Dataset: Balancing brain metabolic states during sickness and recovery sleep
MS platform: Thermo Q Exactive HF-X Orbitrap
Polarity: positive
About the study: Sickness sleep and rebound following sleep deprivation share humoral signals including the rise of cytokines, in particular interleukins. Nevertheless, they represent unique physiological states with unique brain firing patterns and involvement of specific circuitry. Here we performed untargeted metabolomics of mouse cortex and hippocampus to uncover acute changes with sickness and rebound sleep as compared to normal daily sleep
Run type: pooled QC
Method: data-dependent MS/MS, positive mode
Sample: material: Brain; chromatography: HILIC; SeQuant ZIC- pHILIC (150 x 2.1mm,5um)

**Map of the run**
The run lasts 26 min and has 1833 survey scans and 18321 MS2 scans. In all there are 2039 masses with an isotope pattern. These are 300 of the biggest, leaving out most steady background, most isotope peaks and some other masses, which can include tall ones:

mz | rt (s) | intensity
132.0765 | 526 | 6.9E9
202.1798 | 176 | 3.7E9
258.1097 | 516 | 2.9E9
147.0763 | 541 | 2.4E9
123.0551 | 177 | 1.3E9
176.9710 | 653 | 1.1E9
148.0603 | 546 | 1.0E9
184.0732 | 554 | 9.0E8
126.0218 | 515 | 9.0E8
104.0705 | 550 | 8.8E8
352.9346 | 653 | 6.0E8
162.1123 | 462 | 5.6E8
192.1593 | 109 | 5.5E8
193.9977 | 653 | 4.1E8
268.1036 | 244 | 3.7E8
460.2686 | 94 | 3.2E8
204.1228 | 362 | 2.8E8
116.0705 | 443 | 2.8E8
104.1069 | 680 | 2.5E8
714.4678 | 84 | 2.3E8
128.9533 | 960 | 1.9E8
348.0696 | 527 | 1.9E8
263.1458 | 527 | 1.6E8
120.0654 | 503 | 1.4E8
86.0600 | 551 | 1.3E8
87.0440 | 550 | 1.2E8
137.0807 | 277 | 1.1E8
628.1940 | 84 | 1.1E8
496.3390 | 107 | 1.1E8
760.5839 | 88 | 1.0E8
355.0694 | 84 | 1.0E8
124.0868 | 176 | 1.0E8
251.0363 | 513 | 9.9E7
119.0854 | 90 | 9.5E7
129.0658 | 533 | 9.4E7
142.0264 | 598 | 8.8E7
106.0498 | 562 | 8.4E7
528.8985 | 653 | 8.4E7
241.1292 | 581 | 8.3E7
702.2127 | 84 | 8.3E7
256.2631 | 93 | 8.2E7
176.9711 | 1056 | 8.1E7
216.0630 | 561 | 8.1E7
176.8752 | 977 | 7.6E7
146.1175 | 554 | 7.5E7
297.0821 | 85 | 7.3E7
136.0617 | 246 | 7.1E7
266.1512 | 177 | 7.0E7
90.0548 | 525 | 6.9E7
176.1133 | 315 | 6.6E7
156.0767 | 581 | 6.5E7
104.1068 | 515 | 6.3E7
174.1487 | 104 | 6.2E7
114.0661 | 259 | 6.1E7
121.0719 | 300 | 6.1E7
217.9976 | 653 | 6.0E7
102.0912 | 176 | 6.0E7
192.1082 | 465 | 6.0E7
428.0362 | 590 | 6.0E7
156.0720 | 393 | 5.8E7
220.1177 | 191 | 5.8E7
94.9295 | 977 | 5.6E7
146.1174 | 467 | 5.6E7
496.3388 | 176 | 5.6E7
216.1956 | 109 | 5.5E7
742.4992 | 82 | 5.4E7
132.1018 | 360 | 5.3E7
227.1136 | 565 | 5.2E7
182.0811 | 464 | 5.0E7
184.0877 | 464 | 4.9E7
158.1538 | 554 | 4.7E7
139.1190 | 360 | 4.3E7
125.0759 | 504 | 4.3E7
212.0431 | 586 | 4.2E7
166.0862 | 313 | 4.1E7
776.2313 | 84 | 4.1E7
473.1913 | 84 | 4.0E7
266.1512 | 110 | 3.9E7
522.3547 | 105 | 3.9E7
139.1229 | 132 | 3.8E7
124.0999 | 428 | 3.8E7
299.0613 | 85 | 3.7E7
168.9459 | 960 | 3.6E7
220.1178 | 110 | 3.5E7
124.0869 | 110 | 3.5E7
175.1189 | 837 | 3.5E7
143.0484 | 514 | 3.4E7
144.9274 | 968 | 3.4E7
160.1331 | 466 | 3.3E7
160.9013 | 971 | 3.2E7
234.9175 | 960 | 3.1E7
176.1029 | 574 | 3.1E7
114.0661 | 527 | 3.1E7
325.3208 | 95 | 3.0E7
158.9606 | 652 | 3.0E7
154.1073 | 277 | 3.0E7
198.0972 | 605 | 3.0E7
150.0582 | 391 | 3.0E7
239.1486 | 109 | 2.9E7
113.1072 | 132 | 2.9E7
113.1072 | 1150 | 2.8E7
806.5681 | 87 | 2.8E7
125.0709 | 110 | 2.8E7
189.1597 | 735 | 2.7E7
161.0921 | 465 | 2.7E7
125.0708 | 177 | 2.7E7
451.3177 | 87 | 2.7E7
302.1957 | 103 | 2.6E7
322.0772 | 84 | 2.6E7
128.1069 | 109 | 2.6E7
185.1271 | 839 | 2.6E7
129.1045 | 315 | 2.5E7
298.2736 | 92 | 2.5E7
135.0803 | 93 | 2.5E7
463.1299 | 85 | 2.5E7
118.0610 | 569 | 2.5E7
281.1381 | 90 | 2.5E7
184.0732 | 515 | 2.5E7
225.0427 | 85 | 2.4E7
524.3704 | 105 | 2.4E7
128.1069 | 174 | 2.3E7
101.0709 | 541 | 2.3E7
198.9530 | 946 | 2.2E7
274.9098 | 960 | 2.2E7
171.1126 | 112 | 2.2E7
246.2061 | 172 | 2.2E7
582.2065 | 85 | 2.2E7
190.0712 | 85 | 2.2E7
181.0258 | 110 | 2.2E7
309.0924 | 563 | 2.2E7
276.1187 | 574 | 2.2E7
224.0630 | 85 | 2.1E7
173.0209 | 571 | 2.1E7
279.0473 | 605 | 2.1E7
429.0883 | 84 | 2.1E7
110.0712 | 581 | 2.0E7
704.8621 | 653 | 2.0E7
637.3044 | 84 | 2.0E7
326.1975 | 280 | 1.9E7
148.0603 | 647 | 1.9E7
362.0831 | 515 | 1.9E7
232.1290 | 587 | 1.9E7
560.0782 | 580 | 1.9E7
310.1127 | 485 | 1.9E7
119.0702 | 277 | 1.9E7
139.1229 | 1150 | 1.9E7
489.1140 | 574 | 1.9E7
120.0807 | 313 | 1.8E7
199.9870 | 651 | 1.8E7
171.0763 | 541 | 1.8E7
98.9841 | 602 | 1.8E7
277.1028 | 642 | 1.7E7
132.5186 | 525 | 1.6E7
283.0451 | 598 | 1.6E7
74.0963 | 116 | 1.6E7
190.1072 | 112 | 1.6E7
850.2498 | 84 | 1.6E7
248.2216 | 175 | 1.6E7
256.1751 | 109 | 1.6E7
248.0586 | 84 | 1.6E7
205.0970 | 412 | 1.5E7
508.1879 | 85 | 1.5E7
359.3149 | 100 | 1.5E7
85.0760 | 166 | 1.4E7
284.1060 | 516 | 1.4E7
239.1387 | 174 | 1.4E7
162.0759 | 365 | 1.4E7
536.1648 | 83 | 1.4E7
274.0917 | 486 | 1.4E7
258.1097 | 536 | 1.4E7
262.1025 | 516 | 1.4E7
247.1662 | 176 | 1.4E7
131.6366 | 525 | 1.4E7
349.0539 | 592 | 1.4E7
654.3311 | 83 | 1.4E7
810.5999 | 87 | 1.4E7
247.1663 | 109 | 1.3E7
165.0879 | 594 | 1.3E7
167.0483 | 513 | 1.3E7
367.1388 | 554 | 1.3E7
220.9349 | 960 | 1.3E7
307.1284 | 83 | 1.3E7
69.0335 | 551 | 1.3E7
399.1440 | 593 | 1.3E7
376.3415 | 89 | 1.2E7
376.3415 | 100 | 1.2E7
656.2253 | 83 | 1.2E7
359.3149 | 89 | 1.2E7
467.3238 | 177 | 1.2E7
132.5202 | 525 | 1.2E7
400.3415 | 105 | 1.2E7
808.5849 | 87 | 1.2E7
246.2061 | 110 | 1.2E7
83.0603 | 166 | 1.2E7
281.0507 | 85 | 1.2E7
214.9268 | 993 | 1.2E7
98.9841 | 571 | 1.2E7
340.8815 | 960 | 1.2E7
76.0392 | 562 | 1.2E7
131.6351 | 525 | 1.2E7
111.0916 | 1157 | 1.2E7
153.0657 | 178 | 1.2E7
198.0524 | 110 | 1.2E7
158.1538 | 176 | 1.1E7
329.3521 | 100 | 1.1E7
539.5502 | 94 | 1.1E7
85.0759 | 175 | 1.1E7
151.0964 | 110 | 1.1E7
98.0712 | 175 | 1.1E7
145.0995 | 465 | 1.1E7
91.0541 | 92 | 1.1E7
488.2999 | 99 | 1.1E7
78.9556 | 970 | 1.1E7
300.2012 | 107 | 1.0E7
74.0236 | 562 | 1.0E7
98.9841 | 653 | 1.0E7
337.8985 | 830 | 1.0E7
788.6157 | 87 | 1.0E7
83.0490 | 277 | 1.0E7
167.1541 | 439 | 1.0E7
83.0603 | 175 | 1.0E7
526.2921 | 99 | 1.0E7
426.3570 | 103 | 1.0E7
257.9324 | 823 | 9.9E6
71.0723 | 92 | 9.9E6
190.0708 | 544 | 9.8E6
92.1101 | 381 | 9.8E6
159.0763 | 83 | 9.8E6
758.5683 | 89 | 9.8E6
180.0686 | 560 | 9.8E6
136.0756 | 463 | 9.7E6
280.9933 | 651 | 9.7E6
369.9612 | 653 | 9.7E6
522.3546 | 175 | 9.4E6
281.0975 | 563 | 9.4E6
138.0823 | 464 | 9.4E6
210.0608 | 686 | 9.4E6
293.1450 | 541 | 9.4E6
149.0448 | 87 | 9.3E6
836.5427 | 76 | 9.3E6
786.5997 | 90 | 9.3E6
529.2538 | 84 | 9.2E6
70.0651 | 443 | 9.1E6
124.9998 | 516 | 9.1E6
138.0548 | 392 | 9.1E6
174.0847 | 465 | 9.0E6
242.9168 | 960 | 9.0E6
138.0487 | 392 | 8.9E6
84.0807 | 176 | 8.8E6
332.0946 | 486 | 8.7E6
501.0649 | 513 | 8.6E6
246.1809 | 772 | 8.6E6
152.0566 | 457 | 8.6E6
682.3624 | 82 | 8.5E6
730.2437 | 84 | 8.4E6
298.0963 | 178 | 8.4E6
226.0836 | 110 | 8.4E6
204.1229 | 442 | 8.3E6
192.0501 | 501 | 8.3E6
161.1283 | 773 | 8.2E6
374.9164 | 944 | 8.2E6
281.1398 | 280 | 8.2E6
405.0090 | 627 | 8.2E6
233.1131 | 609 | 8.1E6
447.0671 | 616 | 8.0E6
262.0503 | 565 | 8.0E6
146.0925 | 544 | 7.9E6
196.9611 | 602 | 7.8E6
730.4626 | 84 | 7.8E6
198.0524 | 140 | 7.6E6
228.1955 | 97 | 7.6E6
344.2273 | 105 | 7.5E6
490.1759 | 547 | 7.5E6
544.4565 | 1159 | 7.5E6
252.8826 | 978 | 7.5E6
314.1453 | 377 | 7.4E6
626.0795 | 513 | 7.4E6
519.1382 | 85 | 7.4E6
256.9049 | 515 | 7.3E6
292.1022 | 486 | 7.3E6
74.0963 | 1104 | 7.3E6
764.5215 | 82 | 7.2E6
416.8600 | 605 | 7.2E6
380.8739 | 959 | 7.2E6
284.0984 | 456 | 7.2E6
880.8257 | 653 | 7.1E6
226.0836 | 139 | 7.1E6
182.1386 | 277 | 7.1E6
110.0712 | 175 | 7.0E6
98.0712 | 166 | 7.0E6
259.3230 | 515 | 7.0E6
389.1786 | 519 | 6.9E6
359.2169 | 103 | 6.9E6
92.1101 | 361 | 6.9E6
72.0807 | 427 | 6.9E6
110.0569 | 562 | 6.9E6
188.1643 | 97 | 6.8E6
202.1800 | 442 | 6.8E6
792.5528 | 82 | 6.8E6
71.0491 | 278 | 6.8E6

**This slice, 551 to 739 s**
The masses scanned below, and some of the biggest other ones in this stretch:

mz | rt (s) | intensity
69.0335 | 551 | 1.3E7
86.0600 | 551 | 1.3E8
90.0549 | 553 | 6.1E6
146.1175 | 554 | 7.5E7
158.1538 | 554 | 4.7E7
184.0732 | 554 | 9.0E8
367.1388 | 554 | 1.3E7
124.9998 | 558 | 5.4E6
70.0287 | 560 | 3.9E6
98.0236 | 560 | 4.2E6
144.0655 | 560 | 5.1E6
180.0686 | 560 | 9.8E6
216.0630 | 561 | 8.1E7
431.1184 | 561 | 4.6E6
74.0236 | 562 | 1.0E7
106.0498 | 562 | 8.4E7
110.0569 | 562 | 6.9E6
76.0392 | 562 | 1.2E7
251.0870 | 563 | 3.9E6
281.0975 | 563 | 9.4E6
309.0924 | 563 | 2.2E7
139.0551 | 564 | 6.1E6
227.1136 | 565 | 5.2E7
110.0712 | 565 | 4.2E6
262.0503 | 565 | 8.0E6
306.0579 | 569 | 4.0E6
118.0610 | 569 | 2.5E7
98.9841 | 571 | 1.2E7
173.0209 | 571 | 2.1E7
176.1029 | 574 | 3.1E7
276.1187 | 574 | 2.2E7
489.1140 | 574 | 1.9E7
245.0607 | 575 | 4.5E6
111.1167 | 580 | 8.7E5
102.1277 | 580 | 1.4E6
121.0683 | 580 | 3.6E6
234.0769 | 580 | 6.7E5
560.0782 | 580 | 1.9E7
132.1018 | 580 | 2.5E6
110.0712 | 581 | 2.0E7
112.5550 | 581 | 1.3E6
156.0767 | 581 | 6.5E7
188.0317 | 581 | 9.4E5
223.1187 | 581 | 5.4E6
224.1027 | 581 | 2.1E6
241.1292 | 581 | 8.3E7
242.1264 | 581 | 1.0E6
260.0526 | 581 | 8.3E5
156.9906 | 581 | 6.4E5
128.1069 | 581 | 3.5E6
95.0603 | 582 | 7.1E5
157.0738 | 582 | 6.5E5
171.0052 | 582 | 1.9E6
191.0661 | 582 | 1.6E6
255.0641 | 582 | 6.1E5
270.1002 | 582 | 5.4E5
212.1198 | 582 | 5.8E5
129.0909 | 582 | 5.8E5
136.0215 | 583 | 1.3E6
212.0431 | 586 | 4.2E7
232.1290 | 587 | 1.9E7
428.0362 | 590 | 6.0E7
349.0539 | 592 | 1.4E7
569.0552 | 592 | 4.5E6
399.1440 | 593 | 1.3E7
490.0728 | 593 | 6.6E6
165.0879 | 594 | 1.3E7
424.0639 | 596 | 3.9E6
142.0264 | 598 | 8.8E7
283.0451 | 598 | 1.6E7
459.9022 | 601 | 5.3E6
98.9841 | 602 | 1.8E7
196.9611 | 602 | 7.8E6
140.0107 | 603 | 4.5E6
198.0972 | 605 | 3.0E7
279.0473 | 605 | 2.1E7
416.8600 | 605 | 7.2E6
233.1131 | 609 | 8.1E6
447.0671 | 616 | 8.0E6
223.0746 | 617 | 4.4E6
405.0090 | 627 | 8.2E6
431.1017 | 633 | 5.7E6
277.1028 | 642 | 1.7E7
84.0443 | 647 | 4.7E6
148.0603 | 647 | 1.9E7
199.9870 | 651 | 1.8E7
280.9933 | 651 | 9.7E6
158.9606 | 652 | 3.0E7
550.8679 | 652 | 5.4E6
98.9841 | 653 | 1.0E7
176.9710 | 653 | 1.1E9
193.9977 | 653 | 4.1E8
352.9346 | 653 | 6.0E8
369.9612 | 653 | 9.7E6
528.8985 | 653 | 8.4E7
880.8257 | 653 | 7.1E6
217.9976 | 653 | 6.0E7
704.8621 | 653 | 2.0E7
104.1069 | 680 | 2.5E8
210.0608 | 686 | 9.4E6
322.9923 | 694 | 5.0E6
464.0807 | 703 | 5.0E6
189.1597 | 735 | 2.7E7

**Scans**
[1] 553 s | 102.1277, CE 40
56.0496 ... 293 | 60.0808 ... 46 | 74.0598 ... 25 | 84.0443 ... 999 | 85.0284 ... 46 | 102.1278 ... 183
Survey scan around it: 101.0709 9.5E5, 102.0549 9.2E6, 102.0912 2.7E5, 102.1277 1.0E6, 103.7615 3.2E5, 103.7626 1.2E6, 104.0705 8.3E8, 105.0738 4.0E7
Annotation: Ion formula C6H16N+; adduct and structure open. Much of the strong signal is not assigned to this ion. The spectrum may be mixed.

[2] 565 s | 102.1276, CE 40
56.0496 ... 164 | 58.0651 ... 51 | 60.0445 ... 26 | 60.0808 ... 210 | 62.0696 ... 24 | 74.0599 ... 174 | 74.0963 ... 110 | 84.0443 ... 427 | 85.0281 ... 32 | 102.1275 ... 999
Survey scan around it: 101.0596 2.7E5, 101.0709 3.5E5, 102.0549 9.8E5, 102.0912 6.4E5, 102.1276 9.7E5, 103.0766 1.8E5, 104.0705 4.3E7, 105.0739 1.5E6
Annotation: Ion C6H16N+, likely [M+H]+ of C6H15N; structure open. The spectrum may be mixed.

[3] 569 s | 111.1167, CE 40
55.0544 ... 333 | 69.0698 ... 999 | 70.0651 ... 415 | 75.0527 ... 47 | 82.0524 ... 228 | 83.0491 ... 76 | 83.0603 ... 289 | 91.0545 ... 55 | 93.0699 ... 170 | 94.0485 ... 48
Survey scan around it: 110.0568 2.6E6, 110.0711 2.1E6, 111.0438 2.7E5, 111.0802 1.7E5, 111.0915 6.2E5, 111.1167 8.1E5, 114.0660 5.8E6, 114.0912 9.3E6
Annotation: Mass differences fit C3H6 to 69.0698, C4H8 to 55.0544. Small ions: 69.0698 C5H9+, 55.0544 C4H7+. The spectrum may be mixed.

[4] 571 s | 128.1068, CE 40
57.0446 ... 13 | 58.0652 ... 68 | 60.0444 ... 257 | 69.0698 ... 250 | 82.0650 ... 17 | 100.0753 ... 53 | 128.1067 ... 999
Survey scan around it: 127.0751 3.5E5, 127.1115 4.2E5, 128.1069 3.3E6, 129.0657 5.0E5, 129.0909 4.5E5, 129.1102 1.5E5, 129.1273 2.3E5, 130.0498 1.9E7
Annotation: Ion formula C7H14NO+; adduct and structure open. Estimated probability 1.00.
Peak formulas, by exact mass: 128.1067 C7H14NO+ (precursor) | 100.0753 C5H10NO+ loss of C2H4 | 82.0650 C5H8N+ loss of C2H6O | 69.0698 C5H9+ loss of C2H5NO | 60.0444 C2H6NO+ loss of C5H8 | 58.0652 C3H8N+ loss of C4H6O

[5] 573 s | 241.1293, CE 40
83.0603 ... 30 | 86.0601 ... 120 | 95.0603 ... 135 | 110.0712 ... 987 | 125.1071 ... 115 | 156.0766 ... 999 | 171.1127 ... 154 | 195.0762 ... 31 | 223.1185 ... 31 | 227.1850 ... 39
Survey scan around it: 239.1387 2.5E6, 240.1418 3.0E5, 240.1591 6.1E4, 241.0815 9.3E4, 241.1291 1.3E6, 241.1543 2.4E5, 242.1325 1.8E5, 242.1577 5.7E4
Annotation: Best structure, with high confidence: Homocarnosine, NCCCC(=O)NC(Cc1cnc[nH]1)C(=O)O (C10H16N4O3, [M+H]+). Estimated probability 0.96. Likely class: Peptidomimetics.
Peak formulas, by exact mass: 171.1127 C8H15N2O2+ loss of C2H2N2O | 156.0766 C6H10N3O2+ (piece *NC(Cc1cnc[nH]1)C(=O)O) | 125.1071 C7H13N2+ | 110.0712 C5H8N3+ histidine immonium | 95.0603 C5H7N2+ | 86.0601 C4H8NO+ (piece *C(=O)CCCN)
Chance of each structure for C10H16N4O3 [M+H]+: Homocarnosine, NCCCC(=O)NC(Cc1cnc[nH]1)C(=O)O, p=96% | something else, p=4%

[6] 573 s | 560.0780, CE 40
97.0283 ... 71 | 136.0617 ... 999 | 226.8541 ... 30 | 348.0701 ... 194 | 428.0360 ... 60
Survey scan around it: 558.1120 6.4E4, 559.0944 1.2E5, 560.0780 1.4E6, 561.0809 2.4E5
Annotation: [M+H]+ of C15H23N5O14P2: Adenosine 5'-diphosphoribose, Nc1ncnc2c1ncn2C1OC(COP(=O)(O)OP(=O)(O)OCC(O)C(O)C(O)C=O)C(O)C1O, or an isomer much like it. Estimated probability 1.00. Likely class: Purine nucleotides.
Peak formulas, by exact mass: 428.0360 C10H16N5O10P2+ | 348.0701 C10H15N5O7P+ | 136.0617 C5H6N5+ | 97.0283 C5H5O2+
Chance of each structure for C15H23N5O14P2 [M+H]+: Adenosine 5'-diphosphoribose, Nc1ncnc2c1ncn2C1OC(COP(=O)(O)OP(=O)(O)OCC2OC(O)C(O)C2O)C(O)C1O, p=13% | something else, p=87%

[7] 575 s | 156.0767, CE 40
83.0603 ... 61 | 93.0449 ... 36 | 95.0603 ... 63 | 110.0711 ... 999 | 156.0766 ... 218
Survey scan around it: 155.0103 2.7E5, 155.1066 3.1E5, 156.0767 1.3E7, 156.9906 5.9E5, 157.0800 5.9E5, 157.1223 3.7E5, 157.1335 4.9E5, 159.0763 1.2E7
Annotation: Comes out with scan 5, which has this ion among its fragments, so it may be a piece broken off in the ion source. From this scan alone: Putatively histidine (C6H9N3O2, [M+H]+): NC(Cc1cnc[nH]1)C(=O)O. Class: Carboxylic acids and derivatives.
Peak formulas, by exact mass: 156.0766 C6H10N3O2+ (precursor) | 110.0711 C5H8N3+ histidine immonium | 95.0603 C5H7N2+ loss of CH3NO2 | 93.0449 C5H5N2+ loss of CH5NO2 | 83.0603 C4H7N2+ (piece *Cc1cnc[nH]1)

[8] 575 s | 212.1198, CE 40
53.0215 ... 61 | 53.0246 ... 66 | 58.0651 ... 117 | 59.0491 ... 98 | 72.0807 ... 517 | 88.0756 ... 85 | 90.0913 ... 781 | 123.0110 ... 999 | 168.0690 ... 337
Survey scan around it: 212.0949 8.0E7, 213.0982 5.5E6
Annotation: Small ions: 72.0807 C4H10N+, 58.0651 C3H8N+. The spectrum may be mixed.

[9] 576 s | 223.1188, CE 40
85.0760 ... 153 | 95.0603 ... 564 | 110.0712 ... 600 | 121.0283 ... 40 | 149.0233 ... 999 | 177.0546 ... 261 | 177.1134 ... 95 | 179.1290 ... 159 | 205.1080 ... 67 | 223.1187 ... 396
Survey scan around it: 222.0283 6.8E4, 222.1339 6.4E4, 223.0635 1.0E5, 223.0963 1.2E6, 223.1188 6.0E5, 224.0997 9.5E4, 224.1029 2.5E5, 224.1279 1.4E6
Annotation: Ion C10H15N4O2+, likely [M+H]+ of C10H14N4O2; structure open. Estimated probability 0.77. Likely class: Carboxylic acids and derivatives. The spectrum may be mixed.
Peak formulas, by exact mass: 223.1187 C10H15N4O2+ (precursor) | 205.1080 C10H13N4O+ loss of H2O | 179.1290 C9H15N4+ loss of CO2 | 121.0283 C7H5O2+ | 110.0712 C5H8N3+ | 95.0603 C5H7N2+ | 85.0760 C4H9N2+
Chance of each structure: Homocarnosine, NCCCC(=O)NC(Cc1cnc[nH]1)C(=O)O as [M+H-H2O]+, p=8% | O=C(O)C(Cc1cnc[nH]1)NC1=NCCC1 as [M+H]+ (in silico), p=5% | N=C1CCCN1C(Cc1cnc[nH]1)C(=O)O as [M+H]+ (in silico), p=3% | something else, p=84%

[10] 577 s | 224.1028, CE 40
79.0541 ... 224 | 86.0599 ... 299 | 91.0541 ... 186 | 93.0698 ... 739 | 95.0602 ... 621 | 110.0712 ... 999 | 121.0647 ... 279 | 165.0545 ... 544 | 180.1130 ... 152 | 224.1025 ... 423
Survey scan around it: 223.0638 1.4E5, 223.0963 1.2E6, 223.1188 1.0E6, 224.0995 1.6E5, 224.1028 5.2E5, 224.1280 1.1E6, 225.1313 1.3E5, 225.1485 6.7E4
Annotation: Ion C10H14N3O3+, likely [M+H]+ of C10H13N3O3; structure open. Estimated probability 0.80. The spectrum may be mixed.
Peak formulas, by exact mass: 224.1025 C10H14N3O3+ (precursor) | 180.1130 C9H14N3O+ loss of CO2 | 165.0545 C9H9O3+ loss of CH5N3 | 121.0647 C8H9O+ | 110.0712 C5H8N3+ | 95.0602 C5H7N2+ | 93.0698 C7H9+ | 91.0541 C7H7+ | 86.0599 C4H8NO+ | 79.0541 C6H7+
Chance of each structure for C10H13N3O3 [M+H]+: O=C(NC(Cc1cnc[nH]1)C(=O)O)C1CC1, p=8% | 2-(but-2-enoylamino)-3-(1H-imidazol-5-yl)propanoic acid, CC=CC(=O)NC(Cc1cnc[nH]1)C(=O)O (in silico), p=4% | something else, p=88%

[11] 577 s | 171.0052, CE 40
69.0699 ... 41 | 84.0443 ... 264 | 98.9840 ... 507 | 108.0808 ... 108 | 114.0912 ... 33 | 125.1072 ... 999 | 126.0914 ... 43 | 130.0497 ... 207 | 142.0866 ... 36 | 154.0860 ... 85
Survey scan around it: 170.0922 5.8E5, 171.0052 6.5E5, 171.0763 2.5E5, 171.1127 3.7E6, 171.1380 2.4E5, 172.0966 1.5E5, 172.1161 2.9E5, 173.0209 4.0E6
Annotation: Best ion formula, uncertain: C3H8O6P+. The spectrum may be mixed.

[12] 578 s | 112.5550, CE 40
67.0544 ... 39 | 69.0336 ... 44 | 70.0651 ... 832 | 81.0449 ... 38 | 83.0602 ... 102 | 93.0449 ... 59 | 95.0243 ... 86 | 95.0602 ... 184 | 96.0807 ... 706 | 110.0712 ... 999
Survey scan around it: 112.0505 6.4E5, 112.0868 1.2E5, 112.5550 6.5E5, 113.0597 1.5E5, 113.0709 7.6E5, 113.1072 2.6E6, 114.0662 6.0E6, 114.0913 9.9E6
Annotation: Unknown.

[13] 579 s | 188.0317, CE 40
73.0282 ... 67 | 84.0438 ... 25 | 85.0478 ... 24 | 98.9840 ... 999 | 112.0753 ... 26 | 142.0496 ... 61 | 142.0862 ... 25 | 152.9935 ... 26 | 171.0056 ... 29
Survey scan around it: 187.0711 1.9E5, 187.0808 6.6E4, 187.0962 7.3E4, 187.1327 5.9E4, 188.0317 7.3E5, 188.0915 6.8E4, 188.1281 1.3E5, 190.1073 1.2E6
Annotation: Likely Dihydroxyacetone phosphate, O=C(CO)COP(=O)(O)O (C3H7O6P, [M+NH4]+). Estimated probability 0.74.
Peak formulas, by exact mass: 98.9840 H4O4P+ loss of C3H7NO2 | 73.0282 C3H5O2+
Chance of each structure for C3H7O6P [M+NH4]+: Dihydroxyacetone phosphate, O=C(CO)COP(=O)(O)O, p=74% | Glyceraldehyde 2-Phosphate, O=CC(CO)OP(=O)(O)O, p=3% | something else, p=23%

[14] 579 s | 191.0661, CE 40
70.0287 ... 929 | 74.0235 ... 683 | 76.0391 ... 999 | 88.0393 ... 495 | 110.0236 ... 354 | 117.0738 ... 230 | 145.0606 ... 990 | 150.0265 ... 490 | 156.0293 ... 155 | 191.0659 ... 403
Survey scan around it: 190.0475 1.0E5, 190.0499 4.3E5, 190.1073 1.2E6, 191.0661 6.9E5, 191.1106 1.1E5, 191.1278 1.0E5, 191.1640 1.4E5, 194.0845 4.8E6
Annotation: Ion C6H11N2O5+, likely [M+H]+ of C6H10N2O5; structure open. Estimated probability 1.00.
Peak formulas, by exact mass: 191.0659 C6H11N2O5+ (precursor) | 156.0293 C6H6NO4+ loss of H2O + NH3 | 145.0606 C5H9N2O3+ loss of CH2O2 | 110.0236 C5H4NO2+ | 88.0393 C3H6NO2+ | 76.0391 C2H6NO2+ | 74.0235 C2H4NO2+ | 70.0287 C3H4NO+
Chance of each structure for C6H10N2O5 [M+H]+: H-ASP(GLY-OH)-OH, NC(CC(=O)NCC(=O)O)C(=O)O, p=10% | NC(CC(=O)O)C(=O)NCC(=O)O, p=6% | something else, p=84%

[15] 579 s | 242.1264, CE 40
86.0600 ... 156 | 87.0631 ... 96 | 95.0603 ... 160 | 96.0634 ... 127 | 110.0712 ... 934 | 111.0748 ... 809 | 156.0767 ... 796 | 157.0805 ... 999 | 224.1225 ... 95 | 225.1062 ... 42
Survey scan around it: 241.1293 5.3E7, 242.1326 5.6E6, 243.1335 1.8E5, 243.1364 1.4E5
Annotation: Small ions: 156.0767 C6H10N3O2+, 110.0712 C5H8N3+, 95.0603 C5H7N2+, 86.0600 C4H8NO+. The spectrum may be mixed.

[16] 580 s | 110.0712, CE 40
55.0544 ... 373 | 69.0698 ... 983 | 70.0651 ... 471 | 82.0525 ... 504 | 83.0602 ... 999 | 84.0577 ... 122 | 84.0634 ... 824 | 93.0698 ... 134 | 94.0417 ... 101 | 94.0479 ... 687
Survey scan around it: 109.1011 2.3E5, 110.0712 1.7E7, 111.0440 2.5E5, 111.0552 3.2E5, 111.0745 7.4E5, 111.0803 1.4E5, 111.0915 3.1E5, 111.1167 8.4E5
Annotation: Comes out with scan 5, whose fragments include this mass, so it may be a piece formed before the scan. Going by this scan only: Ion formula C5H8N3+; adduct and structure open. Possibly formed in the source. Much of the strong signal is not assigned to this ion.

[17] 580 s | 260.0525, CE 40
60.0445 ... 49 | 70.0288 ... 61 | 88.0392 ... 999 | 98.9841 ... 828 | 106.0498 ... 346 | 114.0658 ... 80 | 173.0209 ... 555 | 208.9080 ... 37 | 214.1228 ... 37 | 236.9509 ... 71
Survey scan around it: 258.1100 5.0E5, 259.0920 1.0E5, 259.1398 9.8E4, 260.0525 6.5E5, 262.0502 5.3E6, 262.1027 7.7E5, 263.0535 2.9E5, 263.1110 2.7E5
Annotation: Likely glycero-3-phosphoserine, NC(COP(=O)(O)OCC(O)CO)C(=O)O (C6H14NO8P, [M+H]+). Estimated probability 0.74. Likely class: Glycerophospholipids.
Peak formulas, by exact mass: 173.0209 C3H10O6P+ loss of C3H5NO2 | 106.0498 C3H8NO3+ | 98.9841 H4O4P+ | 88.0392 C3H6NO2+ | 70.0288 C3H4NO+ | 60.0445 C2H6NO+
Chance of each structure for C6H14NO8P [M+H]+: glycero-3-phosphoserine, NC(COP(=O)(O)OCC(O)CO)C(=O)O, p=74% | NC(COP(=O)(O)OC(CO)CO)C(=O)O, p=5% | something else, p=21%

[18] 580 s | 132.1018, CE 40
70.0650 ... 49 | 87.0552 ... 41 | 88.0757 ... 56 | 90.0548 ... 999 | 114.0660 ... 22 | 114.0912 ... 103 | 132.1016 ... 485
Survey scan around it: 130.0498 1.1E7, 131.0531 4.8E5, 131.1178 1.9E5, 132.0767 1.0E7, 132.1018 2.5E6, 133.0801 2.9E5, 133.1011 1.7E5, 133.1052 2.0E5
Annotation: Ion C6H14NO2+, likely [M+H]+ of C6H13NO2; structure open. Estimated probability 0.96. Likely class: Carboxylic acids and derivatives.
Peak formulas, by exact mass: 132.1016 C6H14NO2+ (precursor) | 114.0912 C6H12NO+ loss of H2O | 90.0548 C3H8NO2+ loss of C3H6 | 88.0757 C4H10NO+ loss of C2H4O | 70.0650 C4H8N+ loss of C2H6O2
Chance of each structure for C6H13NO2 [M+H]+: 2-(propan-2-ylamino)propanoic acid, CC(C)NC(C)C(=O)O, p=5% | Leucine, CC(C)CC(N)C(=O)O, p=5% | something else, p=90%

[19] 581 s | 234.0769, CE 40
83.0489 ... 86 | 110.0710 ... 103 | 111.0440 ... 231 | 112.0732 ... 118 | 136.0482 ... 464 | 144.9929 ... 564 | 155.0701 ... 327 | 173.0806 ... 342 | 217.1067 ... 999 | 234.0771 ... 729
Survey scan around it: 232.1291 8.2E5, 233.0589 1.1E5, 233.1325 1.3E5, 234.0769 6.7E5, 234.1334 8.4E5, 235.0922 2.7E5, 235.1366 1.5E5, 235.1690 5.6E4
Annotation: Best ion formula, uncertain: C7H17NNaO4S+. The spectrum may be mixed.

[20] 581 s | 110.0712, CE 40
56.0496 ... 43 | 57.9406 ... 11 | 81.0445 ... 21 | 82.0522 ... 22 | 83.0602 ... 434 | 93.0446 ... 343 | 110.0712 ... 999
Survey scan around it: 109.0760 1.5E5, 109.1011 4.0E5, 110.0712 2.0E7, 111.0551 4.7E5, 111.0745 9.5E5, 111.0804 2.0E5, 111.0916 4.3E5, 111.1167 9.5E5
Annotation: Elutes with scan 5, whose fragments include this mass, so it may be a piece broken off in the ion source. Without that clue: Ion formula C5H8N3+; adduct and structure open. Estimated probability 1.00.
Peak formulas, by exact mass: 110.0712 C5H8N3+ (precursor) | 93.0446 C5H5N2+ loss of NH3 | 83.0602 C4H7N2+ loss of HCN | 81.0445 C4H5N2+ loss of CH3N | 56.0496 C3H6N+ loss of C2H2N2

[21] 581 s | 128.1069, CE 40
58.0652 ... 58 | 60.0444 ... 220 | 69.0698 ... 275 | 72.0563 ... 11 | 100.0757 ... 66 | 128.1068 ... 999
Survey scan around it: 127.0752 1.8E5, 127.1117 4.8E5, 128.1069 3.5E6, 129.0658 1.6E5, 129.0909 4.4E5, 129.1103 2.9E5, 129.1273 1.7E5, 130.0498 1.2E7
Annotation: Ion formula C7H14NO+; adduct and structure open. Estimated probability 1.00.
Peak formulas, by exact mass: 128.1068 C7H14NO+ (precursor) | 100.0757 C5H10NO+ loss of C2H4 | 69.0698 C5H9+ loss of C2H5NO | 60.0444 C2H6NO+ loss of C5H8 | 58.0652 C3H8N+ loss of C4H6O

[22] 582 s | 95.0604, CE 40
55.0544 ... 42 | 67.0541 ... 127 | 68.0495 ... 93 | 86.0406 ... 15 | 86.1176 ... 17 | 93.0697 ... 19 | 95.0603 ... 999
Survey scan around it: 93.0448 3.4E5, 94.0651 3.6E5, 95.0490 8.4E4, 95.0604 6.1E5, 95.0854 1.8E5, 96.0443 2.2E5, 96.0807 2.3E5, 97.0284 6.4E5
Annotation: Ion C5H7N2+, likely [M+H]+ of C5H6N2; structure open.

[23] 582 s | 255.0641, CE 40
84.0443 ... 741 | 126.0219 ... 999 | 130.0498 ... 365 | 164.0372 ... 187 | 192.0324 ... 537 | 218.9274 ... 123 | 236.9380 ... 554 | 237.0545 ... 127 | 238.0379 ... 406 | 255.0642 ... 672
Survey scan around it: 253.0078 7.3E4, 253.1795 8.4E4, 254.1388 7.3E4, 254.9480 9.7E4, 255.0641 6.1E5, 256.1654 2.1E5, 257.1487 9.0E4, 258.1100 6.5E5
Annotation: Likely Glutaurine, NC(CCC(=O)NCCS(=O)(=O)O)C(=O)O (C7H14N2O6S, [M+H]+). Estimated probability 0.80. Likely class: Carboxylic acids and derivatives.
Peak formulas, by exact mass: 255.0642 C7H15N2O6S+ (precursor) | 238.0379 C7H12NO6S+ loss of NH3 | 237.0545 C7H13N2O5S+ loss of H2O | 192.0324 C6H10NO4S+ loss of CH5NO2 | 164.0372 C5H10NO3S+ loss of C2H5NO3 | 130.0498 C5H8NO3+ (piece *C(=O)CCC(N)C(=O)O) | 126.0219 C2H8NO3S+ | 84.0443 C4H6NO+
Chance of each structure for C7H14N2O6S [M+H]+: Glutaurine, NC(CCC(=O)NCCS(=O)(=O)O)C(=O)O, p=80% | something else, p=20%

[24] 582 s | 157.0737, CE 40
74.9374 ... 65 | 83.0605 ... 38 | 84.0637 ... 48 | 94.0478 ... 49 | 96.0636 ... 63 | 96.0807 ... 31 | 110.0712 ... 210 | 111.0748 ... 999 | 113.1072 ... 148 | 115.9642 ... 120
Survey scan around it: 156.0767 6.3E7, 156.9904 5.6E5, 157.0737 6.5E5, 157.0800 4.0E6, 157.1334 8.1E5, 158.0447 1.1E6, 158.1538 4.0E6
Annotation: Small ions: 110.0712 C5H8N3+. The spectrum may be mixed.

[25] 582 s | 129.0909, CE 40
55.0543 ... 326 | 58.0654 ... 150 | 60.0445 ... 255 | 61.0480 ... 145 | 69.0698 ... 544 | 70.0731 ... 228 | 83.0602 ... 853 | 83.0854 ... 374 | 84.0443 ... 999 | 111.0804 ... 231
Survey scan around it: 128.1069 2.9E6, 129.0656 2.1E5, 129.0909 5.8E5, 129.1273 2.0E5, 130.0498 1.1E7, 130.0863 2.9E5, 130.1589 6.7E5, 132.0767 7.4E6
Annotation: Ion C7H13O2+, likely [M+H]+ of C7H12O2; structure open. The spectrum may be mixed.

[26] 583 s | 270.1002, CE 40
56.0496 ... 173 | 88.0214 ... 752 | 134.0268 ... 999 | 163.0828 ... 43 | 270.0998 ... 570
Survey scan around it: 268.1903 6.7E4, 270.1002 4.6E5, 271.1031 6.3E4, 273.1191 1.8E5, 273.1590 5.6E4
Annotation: Ion C9H20NO6S+, likely [M+H]+ of C9H19NO6S; structure open. Estimated probability 0.99. Likely class: Carboxylic acids and derivatives.
Peak formulas, by exact mass: 270.0998 C9H20NO6S+ (precursor) | 134.0268 C4H8NO2S+ | 88.0214 C3H6NS+ | 56.0496 C3H6N+
Chance of each structure for C9H19NO6S [M+H]+: NC(CCSCC(O)C(O)C(O)CO)C(=O)O (in silico), p=18% | something else, p=82%

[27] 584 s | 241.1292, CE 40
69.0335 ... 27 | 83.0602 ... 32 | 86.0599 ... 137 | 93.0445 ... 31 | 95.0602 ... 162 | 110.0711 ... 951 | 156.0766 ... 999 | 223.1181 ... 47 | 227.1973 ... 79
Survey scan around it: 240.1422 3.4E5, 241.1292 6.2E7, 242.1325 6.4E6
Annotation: Best structure, with high confidence: Homocarnosine, NCCCC(=O)NC(Cc1cnc[nH]1)C(=O)O (C10H16N4O3, [M+H]+). Estimated probability 0.96. Likely class: Peptidomimetics.
Peak formulas, by exact mass: 223.1181 C10H15N4O2+ loss of H2O | 156.0766 C6H10N3O2+ (piece *NC(Cc1cnc[nH]1)C(=O)O) | 110.0711 C5H8N3+ histidine immonium | 95.0602 C5H7N2+ | 86.0599 C4H8NO+ (piece *C(=O)CCCN)
Chance of each structure for C10H16N4O3 [M+H]+: Homocarnosine, NCCCC(=O)NC(Cc1cnc[nH]1)C(=O)O, p=96% | something else, p=4%

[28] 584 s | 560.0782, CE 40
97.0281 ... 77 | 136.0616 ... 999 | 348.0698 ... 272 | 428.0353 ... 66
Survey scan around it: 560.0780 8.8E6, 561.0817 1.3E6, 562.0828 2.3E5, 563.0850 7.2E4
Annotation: [M+H]+ of C15H23N5O14P2: Adenosine 5'-diphosphoribose, Nc1ncnc2c1ncn2C1OC(COP(=O)(O)OP(=O)(O)OCC(O)C(O)C(O)C=O)C(O)C1O, or an isomer much like it. Estimated probability 1.00. Likely class: Purine nucleotides.
Peak formulas, by exact mass: 348.0698 C10H15N5O7P+ | 136.0616 C5H6N5+ | 97.0281 C5H5O2+
Chance of each structure for C15H23N5O14P2 [M+H]+: Adenosine 5'-diphosphoribose, Nc1ncnc2c1ncn2C1OC(COP(=O)(O)OP(=O)(O)OCC2OC(O)C(O)C2O)C(O)C1O, p=13% | something else, p=87%

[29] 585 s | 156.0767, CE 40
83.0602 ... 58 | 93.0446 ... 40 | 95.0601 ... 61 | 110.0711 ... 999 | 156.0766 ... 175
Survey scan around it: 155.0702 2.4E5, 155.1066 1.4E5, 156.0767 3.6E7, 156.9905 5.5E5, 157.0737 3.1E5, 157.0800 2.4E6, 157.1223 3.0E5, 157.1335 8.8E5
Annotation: This mass peaks at the same time as that of scan 5, which has this ion among its fragments, so it may be a piece formed before the scan. Going by this scan only: [M+H]+ of histidine (C6H9N3O2); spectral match. NC(Cc1cnc[nH]1)C(=O)O. Class: Carboxylic acids and derivatives.
Peak formulas, by exact mass: 156.0766 C6H10N3O2+ (precursor) | 110.0711 C5H8N3+ histidine immonium | 95.0601 C5H7N2+ loss of CH3NO2 | 93.0446 C5H5N2+ loss of CH5NO2 | 83.0602 C4H7N2+ (piece *Cc1cnc[nH]1)

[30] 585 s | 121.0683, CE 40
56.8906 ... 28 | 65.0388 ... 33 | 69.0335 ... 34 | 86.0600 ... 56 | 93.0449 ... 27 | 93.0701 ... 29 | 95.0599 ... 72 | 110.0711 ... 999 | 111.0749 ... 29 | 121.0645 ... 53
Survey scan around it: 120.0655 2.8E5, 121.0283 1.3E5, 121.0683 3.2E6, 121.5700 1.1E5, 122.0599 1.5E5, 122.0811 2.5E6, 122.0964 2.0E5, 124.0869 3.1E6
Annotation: Not annotated.

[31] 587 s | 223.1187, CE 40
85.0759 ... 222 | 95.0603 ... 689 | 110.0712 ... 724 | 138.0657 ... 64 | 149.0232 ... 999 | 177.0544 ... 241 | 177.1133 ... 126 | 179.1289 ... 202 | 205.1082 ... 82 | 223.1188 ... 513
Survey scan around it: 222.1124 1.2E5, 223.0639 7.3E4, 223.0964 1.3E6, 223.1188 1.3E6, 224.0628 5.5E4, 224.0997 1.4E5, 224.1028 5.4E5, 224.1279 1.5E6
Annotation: Ion C10H15N4O2+, likely [M+H]+ of C10H14N4O2; structure open. Estimated probability 0.77. Likely class: Carboxylic acids and derivatives. The spectrum may be mixed.
Peak formulas, by exact mass: 223.1188 C10H15N4O2+ (precursor) | 205.1082 C10H13N4O+ loss of H2O | 179.1289 C9H15N4+ loss of CO2 | 138.0657 C6H8N3O+ loss of C4H7NO | 110.0712 C5H8N3+ | 95.0603 C5H7N2+ | 85.0759 C4H9N2+
Chance of each structure: Homocarnosine, NCCCC(=O)NC(Cc1cnc[nH]1)C(=O)O as [M+H-H2O]+, p=8% | O=C(O)C(Cc1cnc[nH]1)NC1=NCCC1 as [M+H]+ (in silico), p=5% | N=C1CCCN1C(Cc1cnc[nH]1)C(=O)O as [M+H]+ (in silico), p=3% | something else, p=84%

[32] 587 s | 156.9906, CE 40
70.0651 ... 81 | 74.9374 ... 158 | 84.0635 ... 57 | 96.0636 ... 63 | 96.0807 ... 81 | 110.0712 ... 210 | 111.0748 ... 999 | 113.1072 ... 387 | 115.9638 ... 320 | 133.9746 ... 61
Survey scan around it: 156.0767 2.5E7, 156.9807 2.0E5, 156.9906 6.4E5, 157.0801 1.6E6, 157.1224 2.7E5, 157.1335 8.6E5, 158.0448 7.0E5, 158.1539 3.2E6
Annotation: Unknown. The spectrum may be mixed.

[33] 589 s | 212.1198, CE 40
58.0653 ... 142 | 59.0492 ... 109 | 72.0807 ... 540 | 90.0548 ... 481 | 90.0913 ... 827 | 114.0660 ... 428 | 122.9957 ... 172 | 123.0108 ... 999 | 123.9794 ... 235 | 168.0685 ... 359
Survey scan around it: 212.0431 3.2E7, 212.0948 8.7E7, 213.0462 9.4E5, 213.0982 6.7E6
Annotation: Small ions: 72.0807 C4H10N+, 58.0653 C3H8N+. The spectrum may be mixed.

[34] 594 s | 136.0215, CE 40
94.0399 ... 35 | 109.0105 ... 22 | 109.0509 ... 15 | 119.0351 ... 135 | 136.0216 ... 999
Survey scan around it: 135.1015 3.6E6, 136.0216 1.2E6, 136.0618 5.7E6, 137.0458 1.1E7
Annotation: Best ion formula, uncertain: C7H6NS+. The spectrum may be mixed.

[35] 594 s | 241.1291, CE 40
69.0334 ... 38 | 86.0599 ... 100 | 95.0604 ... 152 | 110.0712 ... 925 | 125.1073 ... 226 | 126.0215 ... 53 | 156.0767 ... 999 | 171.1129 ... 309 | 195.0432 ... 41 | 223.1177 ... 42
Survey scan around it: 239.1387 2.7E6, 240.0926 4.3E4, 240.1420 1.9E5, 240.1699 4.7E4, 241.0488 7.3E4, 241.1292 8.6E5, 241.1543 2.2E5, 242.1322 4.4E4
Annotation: Best structure, with high confidence: Homocarnosine, NCCCC(=O)NC(Cc1cnc[nH]1)C(=O)O (C10H16N4O3, [M+H]+). Estimated probability 0.94. Likely class: Peptidomimetics.
Peak formulas, by exact mass: 223.1177 C10H15N4O2+ loss of H2O | 171.1129 C8H15N2O2+ loss of C2H2N2O | 156.0767 C6H10N3O2+ (piece *NC(Cc1cnc[nH]1)C(=O)O) | 125.1073 C7H13N2+ | 110.0712 C5H8N3+ histidine immonium | 95.0604 C5H7N2+ | 86.0599 C4H8NO+ (piece *C(=O)CCCN)
Chance of each structure for C10H16N4O3 [M+H]+: Homocarnosine, NCCCC(=O)NC(Cc1cnc[nH]1)C(=O)O, p=94% | something else, p=6%

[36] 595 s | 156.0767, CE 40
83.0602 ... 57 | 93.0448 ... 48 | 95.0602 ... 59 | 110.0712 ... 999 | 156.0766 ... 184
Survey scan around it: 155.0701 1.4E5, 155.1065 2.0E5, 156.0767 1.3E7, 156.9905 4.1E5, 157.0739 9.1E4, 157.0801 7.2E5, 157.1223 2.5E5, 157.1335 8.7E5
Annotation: This mass peaks at the same time as that of scan 5, whose fragments include this mass, so it may be a piece broken off in the ion source. Without that clue: Neutral formula C6H9N3O2 ([M+H]+); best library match histidine, SMILES NC(Cc1cnc[nH]1)C(=O)O. Compound class: Carboxylic acids and derivatives.
Peak formulas, by exact mass: 156.0766 C6H10N3O2+ (precursor) | 110.0712 C5H8N3+ histidine immonium | 95.0602 C5H7N2+ loss of CH3NO2 | 93.0448 C5H5N2+ loss of CH5NO2 | 83.0602 C4H7N2+ (piece *Cc1cnc[nH]1)

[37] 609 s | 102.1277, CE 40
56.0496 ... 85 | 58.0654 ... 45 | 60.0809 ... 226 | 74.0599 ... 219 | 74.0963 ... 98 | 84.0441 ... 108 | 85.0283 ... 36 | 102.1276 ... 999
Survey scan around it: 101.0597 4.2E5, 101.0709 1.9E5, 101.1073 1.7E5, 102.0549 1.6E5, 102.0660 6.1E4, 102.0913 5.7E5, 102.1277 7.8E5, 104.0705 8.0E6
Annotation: Ion formula C6H16N+; adduct and structure open. The spectrum may be mixed.

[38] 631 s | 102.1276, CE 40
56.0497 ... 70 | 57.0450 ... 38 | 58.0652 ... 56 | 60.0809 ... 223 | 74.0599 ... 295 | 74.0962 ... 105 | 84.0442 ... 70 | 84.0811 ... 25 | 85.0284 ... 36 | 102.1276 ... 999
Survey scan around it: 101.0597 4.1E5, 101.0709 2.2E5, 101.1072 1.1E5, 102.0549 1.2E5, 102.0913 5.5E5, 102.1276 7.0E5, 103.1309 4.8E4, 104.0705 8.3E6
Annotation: Ion formula C6H16N+; adduct and structure open. The spectrum may be mixed.

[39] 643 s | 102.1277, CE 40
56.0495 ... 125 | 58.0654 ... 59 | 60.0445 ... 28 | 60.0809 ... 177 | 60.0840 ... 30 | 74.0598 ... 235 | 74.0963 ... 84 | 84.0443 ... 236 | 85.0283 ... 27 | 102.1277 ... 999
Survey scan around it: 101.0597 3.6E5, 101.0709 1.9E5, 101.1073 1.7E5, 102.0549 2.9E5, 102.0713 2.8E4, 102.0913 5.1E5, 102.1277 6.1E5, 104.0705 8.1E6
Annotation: Ion formula C6H16N+; adduct and structure open. The spectrum may be mixed.

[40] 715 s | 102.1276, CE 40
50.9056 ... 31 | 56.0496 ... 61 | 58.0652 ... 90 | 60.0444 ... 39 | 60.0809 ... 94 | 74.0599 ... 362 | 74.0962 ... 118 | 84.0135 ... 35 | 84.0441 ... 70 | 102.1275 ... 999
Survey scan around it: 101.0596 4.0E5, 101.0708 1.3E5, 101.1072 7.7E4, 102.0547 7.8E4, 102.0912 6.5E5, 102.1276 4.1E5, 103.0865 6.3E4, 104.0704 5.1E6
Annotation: Ion C6H16N+, likely [M+H]+ of C6H15N; structure open. The spectrum may be mixed.

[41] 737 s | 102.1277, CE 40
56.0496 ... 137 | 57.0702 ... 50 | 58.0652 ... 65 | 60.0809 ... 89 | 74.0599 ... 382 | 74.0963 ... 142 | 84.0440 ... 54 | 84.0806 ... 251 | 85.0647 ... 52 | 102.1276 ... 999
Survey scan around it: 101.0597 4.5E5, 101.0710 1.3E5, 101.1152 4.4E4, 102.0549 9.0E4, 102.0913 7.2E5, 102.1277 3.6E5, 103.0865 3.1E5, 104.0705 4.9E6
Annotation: Ion C6H16N+, likely [M+H]+ of C6H15N; structure open. The spectrum may be mixed.

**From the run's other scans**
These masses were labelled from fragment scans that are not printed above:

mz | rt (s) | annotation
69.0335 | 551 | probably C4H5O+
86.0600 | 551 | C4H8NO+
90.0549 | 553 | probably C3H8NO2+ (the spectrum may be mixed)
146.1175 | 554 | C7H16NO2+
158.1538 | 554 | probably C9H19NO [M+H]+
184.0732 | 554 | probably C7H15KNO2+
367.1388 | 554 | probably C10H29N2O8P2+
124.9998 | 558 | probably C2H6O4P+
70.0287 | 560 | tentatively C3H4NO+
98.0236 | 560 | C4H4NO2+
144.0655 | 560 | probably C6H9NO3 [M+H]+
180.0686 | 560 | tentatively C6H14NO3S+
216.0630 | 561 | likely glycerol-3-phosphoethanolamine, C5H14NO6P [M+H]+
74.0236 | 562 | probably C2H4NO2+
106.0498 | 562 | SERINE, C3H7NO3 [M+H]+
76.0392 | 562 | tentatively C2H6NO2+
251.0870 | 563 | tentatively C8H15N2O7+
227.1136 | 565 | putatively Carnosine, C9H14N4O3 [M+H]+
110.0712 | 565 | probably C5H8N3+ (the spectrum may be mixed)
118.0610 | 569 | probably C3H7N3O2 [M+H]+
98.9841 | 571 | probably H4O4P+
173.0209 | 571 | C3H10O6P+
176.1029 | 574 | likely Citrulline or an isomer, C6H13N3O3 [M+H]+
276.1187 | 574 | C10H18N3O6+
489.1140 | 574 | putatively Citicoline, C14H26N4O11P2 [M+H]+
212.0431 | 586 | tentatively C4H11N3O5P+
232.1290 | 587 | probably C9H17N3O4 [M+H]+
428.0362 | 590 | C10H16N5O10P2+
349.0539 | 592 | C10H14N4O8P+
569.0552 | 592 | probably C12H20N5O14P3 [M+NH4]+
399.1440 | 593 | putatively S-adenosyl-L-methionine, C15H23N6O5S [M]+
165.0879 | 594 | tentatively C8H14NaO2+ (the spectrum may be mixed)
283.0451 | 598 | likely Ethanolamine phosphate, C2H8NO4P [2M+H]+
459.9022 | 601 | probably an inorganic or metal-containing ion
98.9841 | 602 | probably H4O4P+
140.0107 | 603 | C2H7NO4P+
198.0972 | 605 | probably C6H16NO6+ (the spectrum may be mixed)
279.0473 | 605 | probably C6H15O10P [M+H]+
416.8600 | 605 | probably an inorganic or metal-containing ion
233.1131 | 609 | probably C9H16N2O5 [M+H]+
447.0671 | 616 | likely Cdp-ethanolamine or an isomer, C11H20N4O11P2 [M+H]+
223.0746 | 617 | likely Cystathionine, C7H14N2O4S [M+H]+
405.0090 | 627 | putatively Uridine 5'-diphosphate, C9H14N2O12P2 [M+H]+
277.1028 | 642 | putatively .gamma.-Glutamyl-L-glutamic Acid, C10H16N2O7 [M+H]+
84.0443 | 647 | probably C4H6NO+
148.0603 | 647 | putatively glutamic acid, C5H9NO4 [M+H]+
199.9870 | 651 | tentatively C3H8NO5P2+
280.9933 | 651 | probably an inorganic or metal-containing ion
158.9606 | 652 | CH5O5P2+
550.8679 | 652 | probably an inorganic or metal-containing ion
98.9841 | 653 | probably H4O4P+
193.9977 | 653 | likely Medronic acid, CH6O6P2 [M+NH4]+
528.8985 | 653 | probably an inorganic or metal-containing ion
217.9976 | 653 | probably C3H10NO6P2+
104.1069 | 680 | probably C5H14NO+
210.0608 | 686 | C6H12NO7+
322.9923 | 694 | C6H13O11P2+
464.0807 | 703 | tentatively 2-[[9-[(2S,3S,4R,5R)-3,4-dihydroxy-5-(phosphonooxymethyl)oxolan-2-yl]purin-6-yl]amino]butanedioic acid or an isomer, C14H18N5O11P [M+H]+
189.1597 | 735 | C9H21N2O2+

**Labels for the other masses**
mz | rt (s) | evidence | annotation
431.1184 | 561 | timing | probably [2M+H]+ of the molecule that gives 216.0630 (likely glycerol-3-phosphoethanolamine)
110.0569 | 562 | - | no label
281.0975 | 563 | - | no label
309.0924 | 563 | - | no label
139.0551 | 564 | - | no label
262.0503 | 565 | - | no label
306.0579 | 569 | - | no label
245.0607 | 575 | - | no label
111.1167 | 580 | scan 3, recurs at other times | no label (perhaps background, or a peak's tail)
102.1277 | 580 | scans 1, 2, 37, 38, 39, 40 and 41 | probably C6H15N [M+H]+ (the spectrum may be mixed)
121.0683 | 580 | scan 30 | no label
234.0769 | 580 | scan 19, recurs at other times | tentatively C7H17NNaO4S+ (the spectrum may be mixed) (perhaps background, or a peak's tail)
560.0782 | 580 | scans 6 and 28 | Adenosine 5'-diphosphoribose or an isomer, C15H23N5O14P2 [M+H]+
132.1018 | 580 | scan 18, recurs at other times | probably C6H13NO2 [M+H]+ (perhaps background, or a peak's tail)
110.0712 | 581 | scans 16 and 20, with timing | C5H8N3+, probably an in-source fragment of the molecule that gives 241.1292 (Homocarnosine)
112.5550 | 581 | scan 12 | no label
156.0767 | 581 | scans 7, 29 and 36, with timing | putatively histidine, C6H9N3O2 [M+H]+, though it may just be an in-source fragment of the molecule that gives 241.1292 (Homocarnosine)
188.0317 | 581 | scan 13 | likely Dihydroxyacetone phosphate, C3H7O6P [M+NH4]+
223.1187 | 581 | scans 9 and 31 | probably C10H14N4O2 [M+H]+ (the spectrum may be mixed)
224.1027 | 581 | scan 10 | probably C10H13N3O3 [M+H]+ (the spectrum may be mixed)
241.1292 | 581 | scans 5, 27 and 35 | Homocarnosine, C10H16N4O3 [M+H]+
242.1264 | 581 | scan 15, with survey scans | probably an isotope peak of 241.1292
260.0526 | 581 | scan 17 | likely glycero-3-phosphoserine, C6H14NO8P [M+H]+
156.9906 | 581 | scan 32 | no label
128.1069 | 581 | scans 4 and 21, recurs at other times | C7H14NO+ (perhaps background, or a peak's tail)
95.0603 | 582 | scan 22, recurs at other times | probably C5H6N2 [M+H]+ (perhaps background, or a peak's tail)
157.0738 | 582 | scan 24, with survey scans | probably an isotope peak of 156.0767
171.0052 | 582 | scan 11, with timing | probably [M+H]+ of the molecule that gives 188.0317 (likely Dihydroxyacetone phosphate)
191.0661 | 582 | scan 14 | probably C6H10N2O5 [M+H]+
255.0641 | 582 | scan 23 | likely Glutaurine, C7H14N2O6S [M+H]+
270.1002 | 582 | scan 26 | probably C9H19NO6S [M+H]+
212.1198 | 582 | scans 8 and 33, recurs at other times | no label (perhaps background, or a peak's tail)
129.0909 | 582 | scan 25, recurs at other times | probably C7H12O2 [M+H]+ (the spectrum may be mixed) (perhaps background, or a peak's tail)
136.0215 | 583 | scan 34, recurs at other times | tentatively C7H6NS+ (the spectrum may be mixed) (perhaps background, or a peak's tail)
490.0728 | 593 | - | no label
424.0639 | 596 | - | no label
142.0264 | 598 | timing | probably [M+H]+ of the molecule that gives 283.0451 (likely Ethanolamine phosphate)
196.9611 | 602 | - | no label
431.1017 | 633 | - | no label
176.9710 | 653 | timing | probably [M+H]+ of the molecule that gives 193.9977 (likely Medronic acid)
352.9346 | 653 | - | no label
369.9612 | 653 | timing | probably [2M+NH4]+ of the molecule that gives 193.9977 (likely Medronic acid)
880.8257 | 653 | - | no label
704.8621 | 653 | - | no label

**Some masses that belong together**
- At 561 s, 2 masses probably come from one molecule, likely glycerol-3-phosphoethanolamine (C5H14NO6P): 216.0630 [M+H]+ and 431.1184 [2M+H]+.
- At 581 s, 2 masses probably come from one molecule, Homocarnosine (C10H16N4O3): 241.1292 [M+H]+ and 110.0712 fragment.
- At 581 s, 2 masses probably come from one molecule, likely Dihydroxyacetone phosphate (C3H7O6P): 188.0317 [M+NH4]+ and 171.0052 [M+H]+.
- At 598 s, 2 masses probably come from one molecule, likely Ethanolamine phosphate (C2H8NO4P): 283.0451 [2M+H]+ and 142.0264 [M+H]+.
- At 653 s, 3 masses probably come from one molecule, likely Medronic acid (CH6O6P2): 193.9977 [M+NH4]+, 176.9710 [M+H]+ and 369.9612 [2M+NH4]+.